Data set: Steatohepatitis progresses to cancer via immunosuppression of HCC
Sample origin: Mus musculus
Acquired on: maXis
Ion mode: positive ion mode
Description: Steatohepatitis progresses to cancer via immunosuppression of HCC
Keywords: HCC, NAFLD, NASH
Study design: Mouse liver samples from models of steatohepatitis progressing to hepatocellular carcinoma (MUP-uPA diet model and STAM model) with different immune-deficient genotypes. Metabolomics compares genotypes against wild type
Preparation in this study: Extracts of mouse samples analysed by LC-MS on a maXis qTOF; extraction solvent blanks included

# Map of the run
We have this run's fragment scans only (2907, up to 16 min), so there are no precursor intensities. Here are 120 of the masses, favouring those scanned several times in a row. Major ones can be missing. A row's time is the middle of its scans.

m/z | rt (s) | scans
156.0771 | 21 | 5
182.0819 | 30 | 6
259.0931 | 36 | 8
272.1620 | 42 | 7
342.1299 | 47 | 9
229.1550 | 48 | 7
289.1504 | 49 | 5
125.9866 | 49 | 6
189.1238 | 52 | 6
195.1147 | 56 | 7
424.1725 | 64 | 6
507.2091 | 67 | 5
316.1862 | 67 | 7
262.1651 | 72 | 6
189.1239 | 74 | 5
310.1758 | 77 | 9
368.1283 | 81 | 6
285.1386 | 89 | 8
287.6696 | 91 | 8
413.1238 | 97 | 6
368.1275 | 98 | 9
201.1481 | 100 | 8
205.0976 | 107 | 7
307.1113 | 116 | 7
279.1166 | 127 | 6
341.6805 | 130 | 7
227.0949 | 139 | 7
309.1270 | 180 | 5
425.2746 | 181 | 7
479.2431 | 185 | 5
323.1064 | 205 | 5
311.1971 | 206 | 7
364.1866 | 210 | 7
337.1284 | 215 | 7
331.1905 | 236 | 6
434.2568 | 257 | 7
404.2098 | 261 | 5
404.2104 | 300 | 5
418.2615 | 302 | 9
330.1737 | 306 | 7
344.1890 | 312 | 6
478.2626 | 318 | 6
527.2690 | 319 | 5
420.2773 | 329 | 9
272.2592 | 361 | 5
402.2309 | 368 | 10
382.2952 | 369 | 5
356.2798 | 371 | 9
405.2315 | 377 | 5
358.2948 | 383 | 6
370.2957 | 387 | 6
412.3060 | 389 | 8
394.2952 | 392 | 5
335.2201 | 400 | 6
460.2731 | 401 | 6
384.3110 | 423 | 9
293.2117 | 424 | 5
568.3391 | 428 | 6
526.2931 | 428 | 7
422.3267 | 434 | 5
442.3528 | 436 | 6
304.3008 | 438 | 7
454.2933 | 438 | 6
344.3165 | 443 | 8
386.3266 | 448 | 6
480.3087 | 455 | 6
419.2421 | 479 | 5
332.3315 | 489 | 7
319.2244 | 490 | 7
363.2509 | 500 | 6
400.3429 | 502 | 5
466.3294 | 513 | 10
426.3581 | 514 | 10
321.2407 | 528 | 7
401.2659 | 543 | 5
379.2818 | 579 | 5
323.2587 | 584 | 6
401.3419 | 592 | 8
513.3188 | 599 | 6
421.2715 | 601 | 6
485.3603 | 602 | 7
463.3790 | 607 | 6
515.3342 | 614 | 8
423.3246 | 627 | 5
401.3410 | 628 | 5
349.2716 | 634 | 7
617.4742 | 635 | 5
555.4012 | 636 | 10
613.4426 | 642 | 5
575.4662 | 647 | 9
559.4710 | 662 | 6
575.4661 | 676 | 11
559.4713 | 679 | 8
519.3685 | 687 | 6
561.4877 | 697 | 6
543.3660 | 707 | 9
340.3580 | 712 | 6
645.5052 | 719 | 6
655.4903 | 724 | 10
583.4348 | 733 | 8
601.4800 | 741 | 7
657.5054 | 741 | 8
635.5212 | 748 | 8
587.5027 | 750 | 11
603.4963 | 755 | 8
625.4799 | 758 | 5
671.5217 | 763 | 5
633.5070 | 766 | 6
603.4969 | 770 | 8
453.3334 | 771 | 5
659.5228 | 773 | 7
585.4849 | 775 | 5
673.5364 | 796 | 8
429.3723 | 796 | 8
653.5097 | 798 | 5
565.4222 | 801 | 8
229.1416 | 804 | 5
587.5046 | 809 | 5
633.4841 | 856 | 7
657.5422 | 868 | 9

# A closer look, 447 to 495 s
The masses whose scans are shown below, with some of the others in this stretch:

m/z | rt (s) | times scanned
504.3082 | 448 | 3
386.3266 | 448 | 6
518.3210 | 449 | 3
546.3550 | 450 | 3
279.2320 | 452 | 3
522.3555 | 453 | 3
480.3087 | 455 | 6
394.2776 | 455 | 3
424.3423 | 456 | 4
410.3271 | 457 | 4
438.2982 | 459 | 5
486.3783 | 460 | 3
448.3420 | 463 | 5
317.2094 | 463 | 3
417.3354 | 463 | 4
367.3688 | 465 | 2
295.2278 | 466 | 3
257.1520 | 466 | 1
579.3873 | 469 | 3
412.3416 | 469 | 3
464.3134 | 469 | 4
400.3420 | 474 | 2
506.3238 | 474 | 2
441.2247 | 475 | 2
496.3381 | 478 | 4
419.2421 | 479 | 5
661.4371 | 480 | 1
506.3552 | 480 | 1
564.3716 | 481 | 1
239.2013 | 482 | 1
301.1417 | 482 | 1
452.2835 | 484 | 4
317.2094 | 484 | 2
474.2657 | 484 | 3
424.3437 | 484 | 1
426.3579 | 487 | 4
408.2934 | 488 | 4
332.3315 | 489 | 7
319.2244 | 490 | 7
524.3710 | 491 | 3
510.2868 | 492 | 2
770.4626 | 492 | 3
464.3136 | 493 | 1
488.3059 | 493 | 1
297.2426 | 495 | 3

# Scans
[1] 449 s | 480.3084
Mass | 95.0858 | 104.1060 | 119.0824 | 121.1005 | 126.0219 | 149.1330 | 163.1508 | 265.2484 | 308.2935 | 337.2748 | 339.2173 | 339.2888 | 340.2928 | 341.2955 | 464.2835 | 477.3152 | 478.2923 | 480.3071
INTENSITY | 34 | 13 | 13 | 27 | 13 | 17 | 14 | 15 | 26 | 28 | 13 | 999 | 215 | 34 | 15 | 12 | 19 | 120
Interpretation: LPE 18:1, C23H46NO7P, [M+H]+; lysophosphatidylethanolamine by its class-specific fragments.
Peaks:
  m/z 339.2888 C21H39O3+
  m/z 480.3071 C23H47NO7P+ (precursor)

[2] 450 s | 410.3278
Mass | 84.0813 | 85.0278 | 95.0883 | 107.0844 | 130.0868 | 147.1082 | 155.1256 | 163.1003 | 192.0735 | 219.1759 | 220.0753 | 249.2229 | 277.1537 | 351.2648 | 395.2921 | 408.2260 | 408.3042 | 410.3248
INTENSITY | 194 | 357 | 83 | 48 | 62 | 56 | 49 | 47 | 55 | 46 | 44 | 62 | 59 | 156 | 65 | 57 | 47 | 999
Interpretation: Tentative composition C24H44NO4+.

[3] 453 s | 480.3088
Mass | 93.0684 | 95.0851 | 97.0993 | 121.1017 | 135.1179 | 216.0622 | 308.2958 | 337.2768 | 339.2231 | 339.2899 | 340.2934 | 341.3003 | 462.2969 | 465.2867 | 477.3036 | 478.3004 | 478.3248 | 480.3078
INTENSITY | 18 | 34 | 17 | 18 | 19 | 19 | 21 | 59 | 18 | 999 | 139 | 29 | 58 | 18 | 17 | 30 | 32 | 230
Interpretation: Fragments are those of a lysophosphatidylethanolamine. Mass fits LPE 18:1, C23H46NO7P, as [M+H]+.
Peaks:
  m/z 337.2768 C21H37O3+
  m/z 339.2899 C21H39O3+
  m/z 462.2969 C23H45NO6P+ loss of H2O
  m/z 480.3078 C23H47NO7P+ (precursor)

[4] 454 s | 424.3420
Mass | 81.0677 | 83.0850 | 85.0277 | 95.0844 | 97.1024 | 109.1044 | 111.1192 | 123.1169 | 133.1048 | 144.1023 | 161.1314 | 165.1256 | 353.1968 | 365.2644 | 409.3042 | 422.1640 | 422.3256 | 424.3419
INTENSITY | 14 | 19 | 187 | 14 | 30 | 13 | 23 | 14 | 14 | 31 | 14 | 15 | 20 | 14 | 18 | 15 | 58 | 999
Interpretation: [M+H]+ of CAR 18:2, C25H45NO4 (rule-based lipid annotation).
Peaks:
  m/z 83.0850 C6H11+
  m/z 85.0277 C4H5O2+
  m/z 95.0844 C7H11+
  m/z 97.1024 C7H13+
  m/z 123.1169 C9H15+
  m/z 144.1023 C7H14NO2+
  m/z 161.1314 C12H17+
  m/z 165.1256 C11H17O+
  m/z 365.2644 C22H37O4+ loss of C3H9N
  m/z 424.3419 C25H46NO4+ (precursor)

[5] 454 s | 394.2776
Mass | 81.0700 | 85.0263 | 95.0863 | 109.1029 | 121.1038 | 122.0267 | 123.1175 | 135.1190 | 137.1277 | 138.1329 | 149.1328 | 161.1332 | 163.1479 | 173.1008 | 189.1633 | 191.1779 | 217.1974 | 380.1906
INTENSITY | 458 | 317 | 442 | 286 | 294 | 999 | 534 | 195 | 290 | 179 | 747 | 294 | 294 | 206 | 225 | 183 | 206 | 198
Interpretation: Tentative composition C23H40NO2S+.
Ranked candidates for C23H39NO2S [M+H]+:
  S-geranylgeranyl-cysteine, CC(C)=CCCC(C)=CCCC(C)=CCCC(C)=CCSCC(N)C(=O)O 44%
  something else 56%
Peaks:
  m/z 81.0700 C6H9+
  m/z 95.0863 C7H11+
  m/z 122.0267 C3H8NO2S+
  m/z 123.1175 C9H15+
  m/z 149.1328 C11H17+
  m/z 161.1332 C12H17+
  m/z 163.1479 C12H19+
  m/z 173.1008 C9H17OS+
  m/z 189.1633 C14H21+
  m/z 191.1779 C14H23+
  m/z 217.1974 C13H29S+

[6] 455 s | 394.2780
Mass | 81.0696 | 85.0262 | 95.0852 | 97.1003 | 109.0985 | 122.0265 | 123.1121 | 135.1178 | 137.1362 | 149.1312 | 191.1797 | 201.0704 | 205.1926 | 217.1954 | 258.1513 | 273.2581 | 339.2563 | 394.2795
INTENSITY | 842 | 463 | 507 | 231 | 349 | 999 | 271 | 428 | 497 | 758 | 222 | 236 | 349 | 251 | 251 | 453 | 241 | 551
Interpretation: C23H40NO2S+; most likely C23H39NO2S as [M+H]+. No structure assigned.
Ranked candidates for C23H39NO2S [M+H]+:
  S-geranylgeranyl-cysteine, CC(C)=CCCC(C)=CCCC(C)=CCCC(C)=CCSCC(N)C(=O)O 38%
  CC(C)=CCCC(C)=CCC(C=C(C)CCC=C(C)C)SCC(N)C(=O)O 4%
  CC(C)=CCCC(C)=CCN(CC=C(C)CCC=C(C)C)C(CS)C(=O)O 4%
  something else 54%
Peaks:
  m/z 81.0696 C6H9+
  m/z 95.0852 C7H11+
  m/z 97.1003 C7H13+
  m/z 122.0265 C3H8NO2S+
  m/z 135.1178 C10H15+
  m/z 149.1312 C11H17+
  m/z 191.1797 C14H23+
  m/z 217.1954 C16H25+
  m/z 258.1513 C13H24NO2S+
  m/z 394.2795 C23H40NO2S+ (precursor)

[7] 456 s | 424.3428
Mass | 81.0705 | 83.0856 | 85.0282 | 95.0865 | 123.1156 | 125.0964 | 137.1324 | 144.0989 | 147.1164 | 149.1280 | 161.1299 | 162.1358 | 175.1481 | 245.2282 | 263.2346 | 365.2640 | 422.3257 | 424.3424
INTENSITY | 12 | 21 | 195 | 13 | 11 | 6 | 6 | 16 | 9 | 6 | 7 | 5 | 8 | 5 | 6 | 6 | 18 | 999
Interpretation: Likely the lipid CAR 18:2 (C25H46NO4, [M]+).
Peaks:
  m/z 81.0705 C6H9+
  m/z 83.0856 C6H11+
  m/z 85.0282 C4H5O2+
  m/z 95.0865 C7H11+
  m/z 123.1156 C9H15+
  m/z 147.1164 C11H15+
  m/z 424.3424 C25H46NO4+ (precursor)

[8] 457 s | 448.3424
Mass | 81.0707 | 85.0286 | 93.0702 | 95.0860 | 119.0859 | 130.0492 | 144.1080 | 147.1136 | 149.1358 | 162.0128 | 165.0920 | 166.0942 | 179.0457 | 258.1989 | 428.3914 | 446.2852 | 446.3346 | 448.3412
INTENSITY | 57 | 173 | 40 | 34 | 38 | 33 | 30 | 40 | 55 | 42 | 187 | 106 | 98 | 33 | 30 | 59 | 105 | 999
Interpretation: Tentative composition C27H46NO4+.

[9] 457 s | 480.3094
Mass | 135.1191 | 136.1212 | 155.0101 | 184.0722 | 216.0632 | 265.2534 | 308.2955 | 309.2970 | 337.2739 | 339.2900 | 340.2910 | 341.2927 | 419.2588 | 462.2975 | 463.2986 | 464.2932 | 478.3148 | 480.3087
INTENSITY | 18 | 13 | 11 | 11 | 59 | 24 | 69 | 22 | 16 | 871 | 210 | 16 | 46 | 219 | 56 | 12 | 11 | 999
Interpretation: Level 3: LPE 18:1 | C23H46NO7P | [M+H]+.
Peaks:
  m/z 308.2955 C20H38NO+
  m/z 339.2900 C21H39O3+
  m/z 419.2588 C21H40O6P+ loss of C2H7NO
  m/z 462.2975 C23H45NO6P+ loss of H2O
  m/z 480.3087 C23H47NO7P+ (precursor)

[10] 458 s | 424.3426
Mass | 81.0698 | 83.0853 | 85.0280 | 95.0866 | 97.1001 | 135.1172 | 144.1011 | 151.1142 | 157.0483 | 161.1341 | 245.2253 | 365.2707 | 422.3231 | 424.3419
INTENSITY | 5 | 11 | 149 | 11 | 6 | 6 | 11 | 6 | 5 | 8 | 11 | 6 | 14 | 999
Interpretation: Ion formula C25H46NO4+; adduct and structure open.
Peaks:
  m/z 83.0853 C6H11+
  m/z 85.0280 C4H5O2+
  m/z 95.0866 C7H11+
  m/z 97.1001 C7H13+
  m/z 135.1172 C10H15+
  m/z 144.1011 C7H14NO2+
  m/z 245.2253 C18H29+
  m/z 424.3419 C25H46NO4+ (precursor)

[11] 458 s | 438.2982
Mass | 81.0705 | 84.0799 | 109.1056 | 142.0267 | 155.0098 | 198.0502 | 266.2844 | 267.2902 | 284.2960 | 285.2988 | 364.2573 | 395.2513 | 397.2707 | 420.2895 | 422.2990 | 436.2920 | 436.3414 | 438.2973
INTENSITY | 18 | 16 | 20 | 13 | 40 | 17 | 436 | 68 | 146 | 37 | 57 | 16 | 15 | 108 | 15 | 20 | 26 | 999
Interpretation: [M+H]+ of C21H44NO6P. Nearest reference: LPE O-16:1; the fit is partial.
Peaks:
  m/z 81.0705 C6H9+
  m/z 84.0799 C5H10N+
  m/z 142.0267 C2H9NO4P+
  m/z 155.0098 C3H8O5P+
  m/z 266.2844 C18H36N+
  m/z 284.2960 C18H38NO+
  m/z 364.2573 C18H39NO4P+ loss of C3H6O2
  m/z 420.2895 C21H43NO5P+ loss of H2O
  m/z 438.2973 C21H45NO6P+ (precursor)

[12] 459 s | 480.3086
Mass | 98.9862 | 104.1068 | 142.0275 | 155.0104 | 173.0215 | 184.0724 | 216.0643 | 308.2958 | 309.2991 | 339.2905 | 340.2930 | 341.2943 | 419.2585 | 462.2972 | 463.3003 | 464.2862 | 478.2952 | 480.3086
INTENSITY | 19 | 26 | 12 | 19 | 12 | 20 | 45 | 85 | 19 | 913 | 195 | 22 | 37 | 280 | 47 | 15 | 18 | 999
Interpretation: LPE 18:1, C23H46NO7P, [M+H]+; lysophosphatidylethanolamine by its class-specific fragments.
Peaks:
  m/z 308.2958 C20H38NO+
  m/z 339.2905 C21H39O3+
  m/z 419.2585 C21H40O6P+ loss of C2H7NO
  m/z 462.2972 C23H45NO6P+ loss of H2O
  m/z 480.3086 C23H47NO7P+ (precursor)

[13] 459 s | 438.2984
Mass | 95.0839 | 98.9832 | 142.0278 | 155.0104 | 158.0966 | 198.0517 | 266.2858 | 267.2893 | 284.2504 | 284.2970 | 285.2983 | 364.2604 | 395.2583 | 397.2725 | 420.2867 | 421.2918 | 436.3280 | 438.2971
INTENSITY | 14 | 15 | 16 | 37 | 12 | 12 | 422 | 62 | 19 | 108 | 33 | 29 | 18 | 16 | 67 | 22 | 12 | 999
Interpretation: [M+H]+ of C21H44NO6P. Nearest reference: LPE O-16:1; the fit is partial. The chain is known only by its carbons and double bonds.
Peaks:
  m/z 95.0839 C7H11+
  m/z 98.9832 H4O4P+
  m/z 155.0104 C3H8O5P+
  m/z 198.0517 C5H13NO5P+
  m/z 266.2858 C18H36N+
  m/z 284.2970 C18H38NO+
  m/z 364.2604 C18H39NO4P+ loss of C3H6O2
  m/z 420.2867 C21H43NO5P+ loss of H2O
  m/z 438.2971 C21H45NO6P+ (precursor)

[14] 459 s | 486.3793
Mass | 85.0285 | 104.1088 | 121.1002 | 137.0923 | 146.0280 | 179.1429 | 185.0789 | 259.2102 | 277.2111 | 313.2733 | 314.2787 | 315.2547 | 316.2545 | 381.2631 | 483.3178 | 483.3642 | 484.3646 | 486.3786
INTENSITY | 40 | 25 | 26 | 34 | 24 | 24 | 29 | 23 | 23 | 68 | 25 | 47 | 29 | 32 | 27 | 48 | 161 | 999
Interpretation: No annotation.

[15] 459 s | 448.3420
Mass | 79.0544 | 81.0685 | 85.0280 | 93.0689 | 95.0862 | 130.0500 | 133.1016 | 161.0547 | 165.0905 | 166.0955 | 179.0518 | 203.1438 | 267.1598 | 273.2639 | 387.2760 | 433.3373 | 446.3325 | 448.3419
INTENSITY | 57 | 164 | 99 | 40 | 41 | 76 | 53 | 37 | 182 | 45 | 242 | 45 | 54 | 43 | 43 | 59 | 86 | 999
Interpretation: Ion formula C27H46NO4+; adduct and structure open. A better scan would help confirm this.
Peaks:
  m/z 79.0544 C6H7+
  m/z 81.0685 C6H9+
  m/z 85.0280 C4H5O2+
  m/z 93.0689 C7H9+
  m/z 95.0862 C7H11+
  m/z 130.0500 C5H8NO3+
  m/z 133.1016 C10H13+
  m/z 165.0905 C10H13O2+
  m/z 203.1438 C14H19O+
  m/z 267.1598 C15H23O4+
  m/z 448.3419 C27H46NO4+ (precursor)

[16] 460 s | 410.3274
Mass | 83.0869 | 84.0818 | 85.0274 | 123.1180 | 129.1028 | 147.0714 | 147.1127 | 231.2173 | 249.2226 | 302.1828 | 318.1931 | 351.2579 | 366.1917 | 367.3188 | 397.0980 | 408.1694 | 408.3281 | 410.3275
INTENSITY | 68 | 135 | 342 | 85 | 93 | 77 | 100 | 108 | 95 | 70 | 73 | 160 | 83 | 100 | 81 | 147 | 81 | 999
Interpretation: Tentative composition C24H44NO4+. A better scan would help confirm this.

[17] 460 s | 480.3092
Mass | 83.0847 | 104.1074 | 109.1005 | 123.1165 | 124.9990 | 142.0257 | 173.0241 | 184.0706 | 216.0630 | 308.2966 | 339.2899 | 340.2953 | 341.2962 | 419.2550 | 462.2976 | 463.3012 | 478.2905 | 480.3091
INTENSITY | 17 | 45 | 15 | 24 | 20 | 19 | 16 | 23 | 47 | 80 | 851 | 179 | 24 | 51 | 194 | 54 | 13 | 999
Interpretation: Fragments are those of a lysophosphatidylethanolamine. Mass fits LPE 18:1, C23H46NO7P, as [M+H]+.
Peaks:
  m/z 308.2966 C20H38NO+
  m/z 339.2899 C21H39O3+
  m/z 419.2550 C21H40O6P+ loss of C2H7NO
  m/z 462.2976 C23H45NO6P+ loss of H2O
  m/z 480.3091 C23H47NO7P+ (precursor)

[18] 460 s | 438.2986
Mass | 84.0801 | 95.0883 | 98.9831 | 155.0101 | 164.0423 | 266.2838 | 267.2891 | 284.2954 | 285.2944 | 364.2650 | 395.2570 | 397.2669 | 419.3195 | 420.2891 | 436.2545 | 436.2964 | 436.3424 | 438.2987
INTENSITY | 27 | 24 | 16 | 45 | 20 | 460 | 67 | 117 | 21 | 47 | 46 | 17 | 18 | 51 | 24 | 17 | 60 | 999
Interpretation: C21H44NO6P, [M+H]+: LPE O-16:1 or an isomer (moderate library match).
Peaks:
  m/z 84.0801 C5H10N+
  m/z 98.9831 H4O4P+
  m/z 155.0101 C3H8O5P+
  m/z 266.2838 C18H36N+
  m/z 284.2954 C18H38NO+
  m/z 438.2987 C21H45NO6P+ (precursor)

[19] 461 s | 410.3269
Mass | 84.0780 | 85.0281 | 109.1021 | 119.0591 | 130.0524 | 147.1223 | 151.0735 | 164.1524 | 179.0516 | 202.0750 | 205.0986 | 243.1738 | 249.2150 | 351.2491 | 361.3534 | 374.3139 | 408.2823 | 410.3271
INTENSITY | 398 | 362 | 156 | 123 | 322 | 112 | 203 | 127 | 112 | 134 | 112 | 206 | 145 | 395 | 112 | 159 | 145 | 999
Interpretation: Level 3: CAR 17:2 | C24H43NO4 | [M+H]+.
Peaks:
  m/z 85.0281 C4H5O2+
  m/z 109.1021 C8H13+
  m/z 151.0735 C9H11O2+
  m/z 351.2491 C21H35O4+ loss of C3H9N
  m/z 410.3271 C24H44NO4+ (precursor)

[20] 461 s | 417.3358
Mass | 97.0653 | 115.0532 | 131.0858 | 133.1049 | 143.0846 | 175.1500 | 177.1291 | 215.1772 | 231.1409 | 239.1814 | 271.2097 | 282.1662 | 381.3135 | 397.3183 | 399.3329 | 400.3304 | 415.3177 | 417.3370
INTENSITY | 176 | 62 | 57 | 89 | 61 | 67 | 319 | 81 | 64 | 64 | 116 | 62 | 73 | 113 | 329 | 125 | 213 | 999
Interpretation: Tentative composition C27H45O3+.

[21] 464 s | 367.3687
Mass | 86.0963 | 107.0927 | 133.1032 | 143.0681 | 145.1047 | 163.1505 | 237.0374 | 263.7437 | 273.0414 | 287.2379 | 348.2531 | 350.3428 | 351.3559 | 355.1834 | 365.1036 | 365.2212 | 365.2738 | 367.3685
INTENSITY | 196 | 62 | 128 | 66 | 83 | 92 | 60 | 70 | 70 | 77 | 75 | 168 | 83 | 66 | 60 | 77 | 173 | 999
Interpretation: Tentative composition C23H47N2O+.

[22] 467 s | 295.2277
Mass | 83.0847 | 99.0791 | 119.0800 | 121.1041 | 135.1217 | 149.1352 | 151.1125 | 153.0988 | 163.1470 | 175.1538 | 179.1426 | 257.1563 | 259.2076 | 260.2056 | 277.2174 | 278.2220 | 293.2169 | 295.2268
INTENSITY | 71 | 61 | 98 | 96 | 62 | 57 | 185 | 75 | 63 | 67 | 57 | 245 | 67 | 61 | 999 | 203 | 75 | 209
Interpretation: Ion formula C18H31O3+; adduct and structure open.
Peaks:
  m/z 83.0847 C6H11+
  m/z 99.0791 C6H11O+
  m/z 151.1125 C10H15O+
  m/z 163.1470 C12H19+
  m/z 179.1426 C12H19O+
  m/z 259.2076 C18H27O+ loss of 2 H2O
  m/z 277.2174 C18H29O2+ loss of H2O
  m/z 295.2268 C18H31O3+ (precursor)

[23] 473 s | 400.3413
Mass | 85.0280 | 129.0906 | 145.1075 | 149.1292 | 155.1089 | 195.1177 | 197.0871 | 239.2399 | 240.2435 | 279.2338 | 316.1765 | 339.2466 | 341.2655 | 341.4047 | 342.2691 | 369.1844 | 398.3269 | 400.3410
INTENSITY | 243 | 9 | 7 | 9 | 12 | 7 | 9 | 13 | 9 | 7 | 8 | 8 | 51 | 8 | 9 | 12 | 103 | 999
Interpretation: Ion formula C23H46NO4+; adduct and structure open.
Peaks:
  m/z 85.0280 C4H5O2+
  m/z 341.2655 C20H37O4+ loss of C3H9N
  m/z 400.3410 C23H46NO4+ (precursor)

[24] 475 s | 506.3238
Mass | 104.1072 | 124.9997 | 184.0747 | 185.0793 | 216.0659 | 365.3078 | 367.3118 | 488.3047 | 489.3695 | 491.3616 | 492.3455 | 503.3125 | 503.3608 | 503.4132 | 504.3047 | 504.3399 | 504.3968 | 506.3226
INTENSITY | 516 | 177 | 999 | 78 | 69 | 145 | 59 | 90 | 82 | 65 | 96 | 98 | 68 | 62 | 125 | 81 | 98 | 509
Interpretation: Ion formula C25H49NO7P+; adduct and structure open. Class: Glycerophospholipids.
Peaks:
  m/z 104.1072 C5H14NO+
  m/z 124.9997 C2H6O4P+
  m/z 216.0659 C12H10NO3+
  m/z 365.3078 C23H41O3+
  m/z 506.3226 C25H49NO7P+ (precursor)

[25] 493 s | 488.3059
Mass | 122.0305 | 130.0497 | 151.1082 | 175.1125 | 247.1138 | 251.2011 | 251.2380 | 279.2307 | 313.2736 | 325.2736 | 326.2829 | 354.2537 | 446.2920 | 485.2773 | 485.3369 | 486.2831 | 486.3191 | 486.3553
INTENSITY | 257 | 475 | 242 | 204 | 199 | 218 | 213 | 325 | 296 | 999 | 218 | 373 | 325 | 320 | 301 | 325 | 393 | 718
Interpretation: Tentative composition C25H46NO6S+. A better scan would help confirm this.
Peaks:
  m/z 130.0497 C5H8NO3+
  m/z 175.1125 C12H15O+
  m/z 251.2011 C16H27O2+
  m/z 251.2380 C17H31O+
  m/z 279.2307 C18H31O2+
  m/z 313.2736 C19H37O3+
  m/z 325.2736 C20H37O3+
  m/z 326.2829 C23H36N+
  m/z 446.2920 C23H44NO5S+ loss of C2H2O

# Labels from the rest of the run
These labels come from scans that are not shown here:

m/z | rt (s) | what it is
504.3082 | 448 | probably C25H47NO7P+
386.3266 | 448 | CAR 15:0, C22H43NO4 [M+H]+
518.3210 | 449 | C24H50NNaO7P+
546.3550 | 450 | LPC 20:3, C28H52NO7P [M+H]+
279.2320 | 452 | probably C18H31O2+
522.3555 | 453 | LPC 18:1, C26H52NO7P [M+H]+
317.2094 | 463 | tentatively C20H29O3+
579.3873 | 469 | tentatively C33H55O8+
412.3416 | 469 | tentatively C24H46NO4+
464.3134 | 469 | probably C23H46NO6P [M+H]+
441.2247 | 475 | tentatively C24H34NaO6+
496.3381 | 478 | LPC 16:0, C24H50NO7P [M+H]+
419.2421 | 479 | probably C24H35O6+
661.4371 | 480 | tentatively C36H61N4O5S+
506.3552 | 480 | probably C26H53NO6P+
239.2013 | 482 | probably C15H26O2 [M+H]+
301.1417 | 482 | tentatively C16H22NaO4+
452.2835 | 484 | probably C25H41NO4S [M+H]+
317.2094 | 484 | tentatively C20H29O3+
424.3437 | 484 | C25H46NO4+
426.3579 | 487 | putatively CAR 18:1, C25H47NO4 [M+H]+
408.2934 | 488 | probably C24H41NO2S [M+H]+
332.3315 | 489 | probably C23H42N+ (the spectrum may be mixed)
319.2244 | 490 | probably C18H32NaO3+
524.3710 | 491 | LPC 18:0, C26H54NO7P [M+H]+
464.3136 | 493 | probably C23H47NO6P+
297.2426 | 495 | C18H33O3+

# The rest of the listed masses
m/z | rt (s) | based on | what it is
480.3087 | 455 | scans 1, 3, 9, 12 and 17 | LPE 18:1, C23H46NO7P [M+H]+
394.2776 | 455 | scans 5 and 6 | probably C23H39NO2S [M+H]+
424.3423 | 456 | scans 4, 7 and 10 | CAR 18:2, C25H45NO4 [M+H]+
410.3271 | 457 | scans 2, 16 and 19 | CAR 17:2, C24H43NO4 [M+H]+
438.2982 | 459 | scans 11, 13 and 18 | tentatively LPE O-16:1 or an isomer, C21H44NO6P [M+H]+
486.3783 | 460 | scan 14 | unknown
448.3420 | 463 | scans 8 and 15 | tentatively C27H46NO4+
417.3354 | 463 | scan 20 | tentatively C27H45O3+
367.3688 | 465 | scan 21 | tentatively C23H47N2O+
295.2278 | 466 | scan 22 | C18H31O3+
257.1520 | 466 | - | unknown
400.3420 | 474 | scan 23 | C23H46NO4+
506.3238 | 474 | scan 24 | C25H49NO7P+
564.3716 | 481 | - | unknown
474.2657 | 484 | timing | probably [M+Na]+ of the molecule that gives 452.2835 (C25H41NO4S)
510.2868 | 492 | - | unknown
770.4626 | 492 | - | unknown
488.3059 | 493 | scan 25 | tentatively C25H46NO6S+

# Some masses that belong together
- At 484 s, 2 masses probably come from one molecule, C25H41NO4S: 452.2835 [M+H]+ and 474.2657 [M+Na]+.